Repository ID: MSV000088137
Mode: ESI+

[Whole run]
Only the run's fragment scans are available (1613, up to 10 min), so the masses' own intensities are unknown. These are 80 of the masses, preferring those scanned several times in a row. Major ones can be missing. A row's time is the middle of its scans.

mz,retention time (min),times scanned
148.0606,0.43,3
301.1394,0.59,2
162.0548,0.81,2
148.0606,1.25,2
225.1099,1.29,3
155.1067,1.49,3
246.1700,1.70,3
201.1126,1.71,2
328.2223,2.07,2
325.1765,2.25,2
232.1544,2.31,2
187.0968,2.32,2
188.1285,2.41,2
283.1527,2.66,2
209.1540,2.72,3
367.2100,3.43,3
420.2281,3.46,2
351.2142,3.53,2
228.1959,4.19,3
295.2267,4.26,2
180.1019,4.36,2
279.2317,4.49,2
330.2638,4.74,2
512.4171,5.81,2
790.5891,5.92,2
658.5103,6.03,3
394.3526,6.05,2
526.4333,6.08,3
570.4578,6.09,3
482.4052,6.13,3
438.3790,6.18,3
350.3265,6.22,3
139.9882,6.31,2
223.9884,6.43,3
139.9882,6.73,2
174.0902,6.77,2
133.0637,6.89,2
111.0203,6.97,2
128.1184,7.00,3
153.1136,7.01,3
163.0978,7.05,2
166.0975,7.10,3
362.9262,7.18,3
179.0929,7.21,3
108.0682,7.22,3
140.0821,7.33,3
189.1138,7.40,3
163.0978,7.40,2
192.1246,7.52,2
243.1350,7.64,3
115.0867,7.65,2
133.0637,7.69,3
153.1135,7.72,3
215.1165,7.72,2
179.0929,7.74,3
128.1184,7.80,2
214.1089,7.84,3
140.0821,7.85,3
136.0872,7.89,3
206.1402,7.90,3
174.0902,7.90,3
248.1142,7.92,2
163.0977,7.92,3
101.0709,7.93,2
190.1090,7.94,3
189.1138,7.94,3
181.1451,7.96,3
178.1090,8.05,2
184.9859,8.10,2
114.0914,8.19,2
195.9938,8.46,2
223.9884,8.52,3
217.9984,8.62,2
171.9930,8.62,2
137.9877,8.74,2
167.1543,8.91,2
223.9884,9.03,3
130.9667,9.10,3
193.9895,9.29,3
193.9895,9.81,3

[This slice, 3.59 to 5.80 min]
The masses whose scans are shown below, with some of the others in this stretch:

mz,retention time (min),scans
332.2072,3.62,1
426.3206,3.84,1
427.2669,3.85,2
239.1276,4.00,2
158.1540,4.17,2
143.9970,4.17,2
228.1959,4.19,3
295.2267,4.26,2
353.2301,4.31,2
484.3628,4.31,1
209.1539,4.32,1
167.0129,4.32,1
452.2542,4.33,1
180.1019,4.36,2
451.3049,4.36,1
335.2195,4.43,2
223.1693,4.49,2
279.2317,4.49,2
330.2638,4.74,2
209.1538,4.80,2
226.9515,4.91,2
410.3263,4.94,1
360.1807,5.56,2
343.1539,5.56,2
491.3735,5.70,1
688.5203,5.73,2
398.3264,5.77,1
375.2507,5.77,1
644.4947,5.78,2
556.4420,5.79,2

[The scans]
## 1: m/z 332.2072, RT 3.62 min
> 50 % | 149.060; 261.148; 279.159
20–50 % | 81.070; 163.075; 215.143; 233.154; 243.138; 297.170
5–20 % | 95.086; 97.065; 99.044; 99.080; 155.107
Likely formula C16H26O6 ([M+NH4]+, ion C16H30NO6+).
Peak formulas, by exact mass:
  81.070 = C6H9+
  95.086 = C7H11+
  97.065 = C6H9O+
  99.044 = C5H7O2+
  99.080 = C6H11O+
  149.060 = C9H9O2+
  155.107 = C9H15O2+
  163.075 = C10H11O2+
  215.143 = C15H19O+
  233.154 = C15H21O2+
  243.138 = C16H19O2+
  261.148 = C16H21O3+
  279.159 = C16H23O4+ (2 H2O + NH3 lost)
  297.170 = C16H25O5+ (H2O + NH3 lost)

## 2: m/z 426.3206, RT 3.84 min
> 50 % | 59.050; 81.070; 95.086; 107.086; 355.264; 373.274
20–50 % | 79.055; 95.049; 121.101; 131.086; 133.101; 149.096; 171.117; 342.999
Likely formula C24H40O5 ([M+NH4]+, ion C24H44NO5+).
Peak formulas, by exact mass:
  59.050 = C3H7O+
  79.055 = C6H7+
  81.070 = C6H9+
  95.049 = C6H7O+
  95.086 = C7H11+
  107.086 = C8H11+
  121.101 = C9H13+
  131.086 = C10H11+
  133.101 = C10H13+
  149.096 = C10H13O+
  171.117 = C13H15+
  355.264 = C24H35O2+
  373.274 = C24H37O3+ (2 H2O + NH3 lost)
Possible structures for C24H40O5 [M+NH4]+ (probability):
  46% Butaprost, CCCC1(C(O)CC=CC2C(O)CC(=O)C2CCCCCCC(=O)OC)CCC1
  4% CCC(O)C(C)C1OC1(C)CC(C)C=CC=C(C)C1OC(CC(=O)O)CCC1C
  3% CC(CCC(=O)O)C1CCC2C3C(O)CC4CC(O)CCC4(CO)C3CCC12C
  47% something else

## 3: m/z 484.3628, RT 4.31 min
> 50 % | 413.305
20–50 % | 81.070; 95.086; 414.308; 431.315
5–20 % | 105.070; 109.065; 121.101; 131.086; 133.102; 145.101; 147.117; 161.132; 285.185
Likely formula C27H46O6 ([M+NH4]+, ion C27H50NO6+).
Peak formulas, by exact mass:
  81.070 = C6H9+
  95.086 = C7H11+
  105.070 = C8H9+
  109.065 = C7H9O+
  121.101 = C9H13+
  131.086 = C10H11+
  133.102 = C10H13+
  145.101 = C11H13+
  147.117 = C11H15+
  161.132 = C12H17+
  413.305 = C27H41O3+
  431.315 = C27H43O4+ (2 H2O + NH3 lost)
Possible structures for C27H46O6 [M+NH4]+ (probability):
  8% 28-Norbrassinolide, CC(C)CC(O)C(O)C(C)C1CCC2C3COC(=O)C4CC(O)C(O)CC4(C)C3CCC12C
  5% CC(CO)CC=CC(C)C1C(O)C(O)C2C1(C)CCC1C3(C)CCC(O)CC3C(O)CC12O
  87% something else

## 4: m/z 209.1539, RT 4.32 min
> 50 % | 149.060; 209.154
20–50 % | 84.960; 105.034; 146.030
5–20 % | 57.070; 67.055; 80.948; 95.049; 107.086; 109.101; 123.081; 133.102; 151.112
Tentative composition C13H21O2+.

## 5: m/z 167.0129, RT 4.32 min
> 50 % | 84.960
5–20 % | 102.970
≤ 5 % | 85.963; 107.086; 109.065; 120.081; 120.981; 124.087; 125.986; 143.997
Reads as inorganic or metal-containing ion.

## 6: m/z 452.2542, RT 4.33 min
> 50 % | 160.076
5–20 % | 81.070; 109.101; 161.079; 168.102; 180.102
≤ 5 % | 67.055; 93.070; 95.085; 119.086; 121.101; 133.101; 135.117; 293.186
Tentative composition C26H34N3O4+.
Peak formulas, by exact mass:
  67.055 = C5H7+
  81.070 = C6H9+
  95.085 = C7H11+
  109.101 = C8H13+
  160.076 = C10H10NO+
  168.102 = C9H14NO2+
  180.102 = C10H14NO2+
  293.186 = C16H25N2O3+

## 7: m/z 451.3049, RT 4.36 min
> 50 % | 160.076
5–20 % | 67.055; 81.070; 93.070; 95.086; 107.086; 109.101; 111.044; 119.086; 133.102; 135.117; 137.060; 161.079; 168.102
By mass alone: 135.117 C10H15+, 133.102 C10H13+, 119.086 C9H11+, 111.044 C6H7O2+, 109.101 C8H13+, 107.086 C8H11+, 95.086 C7H11+, 93.070 C7H9+, 81.070 C6H9+, 67.055 C5H7+.

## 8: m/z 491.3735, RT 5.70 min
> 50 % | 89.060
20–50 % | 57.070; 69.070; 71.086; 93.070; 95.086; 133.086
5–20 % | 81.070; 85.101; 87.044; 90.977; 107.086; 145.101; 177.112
By mass alone: 145.101 C11H13+, 133.086 C6H13O3+, 107.086 C8H11+, 95.086 C7H11+, 93.070 C7H9+, 89.060 C4H9O2+, 87.044 C4H7O2+, 85.101 C6H13+, 81.070 C6H9+, 71.086 C5H11+, 69.070 C5H9+, 57.070 C4H9+. Commonly read as 133.086 (polyethylene glycol unit), 89.060 (polyethylene glycol unit), though other structures fit. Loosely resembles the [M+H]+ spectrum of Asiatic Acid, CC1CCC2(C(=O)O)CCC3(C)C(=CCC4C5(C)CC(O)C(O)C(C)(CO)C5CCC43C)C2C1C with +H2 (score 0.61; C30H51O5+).

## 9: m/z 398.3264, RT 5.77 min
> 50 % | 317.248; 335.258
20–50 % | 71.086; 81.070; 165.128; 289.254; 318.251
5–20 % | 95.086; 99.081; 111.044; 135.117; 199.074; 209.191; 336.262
Likely formula C23H40O4 ([M+NH4]+, ion C23H44NO4+).
Peak formulas, by exact mass:
  71.086 = C5H11+
  81.070 = C6H9+
  95.086 = C7H11+
  99.081 = C6H11O+
  111.044 = C6H7O2+
  135.117 = C10H15+
  165.128 = C11H17O+
  209.191 = C14H25O+
  289.254 = C20H33O+
  317.248 = C21H33O2+
  335.258 = C21H35O3+

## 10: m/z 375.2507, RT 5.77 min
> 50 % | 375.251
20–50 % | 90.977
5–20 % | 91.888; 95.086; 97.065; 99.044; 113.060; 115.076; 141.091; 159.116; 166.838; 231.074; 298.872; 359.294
Tentative composition C21H36NaO4+. This ion alone may not settle the call.

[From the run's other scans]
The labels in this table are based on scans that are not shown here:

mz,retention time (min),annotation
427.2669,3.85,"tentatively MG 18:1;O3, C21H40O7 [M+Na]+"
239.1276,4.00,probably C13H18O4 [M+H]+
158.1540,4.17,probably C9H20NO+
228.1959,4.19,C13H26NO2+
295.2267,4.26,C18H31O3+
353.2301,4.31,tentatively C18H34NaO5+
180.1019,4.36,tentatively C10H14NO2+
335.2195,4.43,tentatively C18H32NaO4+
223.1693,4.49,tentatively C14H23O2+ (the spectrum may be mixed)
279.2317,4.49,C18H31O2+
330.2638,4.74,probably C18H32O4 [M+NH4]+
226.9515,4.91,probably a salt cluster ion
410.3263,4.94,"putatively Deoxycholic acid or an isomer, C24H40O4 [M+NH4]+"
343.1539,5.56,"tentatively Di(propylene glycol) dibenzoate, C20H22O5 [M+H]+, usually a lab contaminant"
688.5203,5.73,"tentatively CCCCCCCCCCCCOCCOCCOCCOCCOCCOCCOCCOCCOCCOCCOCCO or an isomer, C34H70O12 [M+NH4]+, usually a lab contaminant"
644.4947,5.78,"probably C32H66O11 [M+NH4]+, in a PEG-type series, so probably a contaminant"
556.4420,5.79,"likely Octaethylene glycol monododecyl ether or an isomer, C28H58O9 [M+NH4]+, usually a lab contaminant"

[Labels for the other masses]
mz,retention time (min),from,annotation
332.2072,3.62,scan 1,probably C16H26O6 [M+NH4]+
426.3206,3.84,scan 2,probably C24H40O5 [M+NH4]+
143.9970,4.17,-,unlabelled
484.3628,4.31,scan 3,probably C27H46O6 [M+NH4]+
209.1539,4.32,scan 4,tentatively C13H21O2+
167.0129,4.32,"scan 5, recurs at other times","probably an inorganic or metal-containing ion (perhaps background, or a peak's tail)"
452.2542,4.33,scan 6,tentatively C26H34N3O4+
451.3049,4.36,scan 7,unlabelled
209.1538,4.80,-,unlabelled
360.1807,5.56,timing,"probably [M+NH4]+ of the molecule that gives 343.1539 (tentatively Di(propylene glycol) dibenzoate), usually a lab contaminant"
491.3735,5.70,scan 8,unlabelled
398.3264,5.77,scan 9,probably C23H40O4 [M+NH4]+
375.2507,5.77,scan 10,tentatively C21H36NaO4+

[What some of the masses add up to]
- At 5.56 min, 2 masses probably come from one molecule, tentatively Di(propylene glycol) dibenzoate (C20H22O5), usually a lab contaminant: 343.1539 [M+H]+ and 360.1807 [M+NH4]+.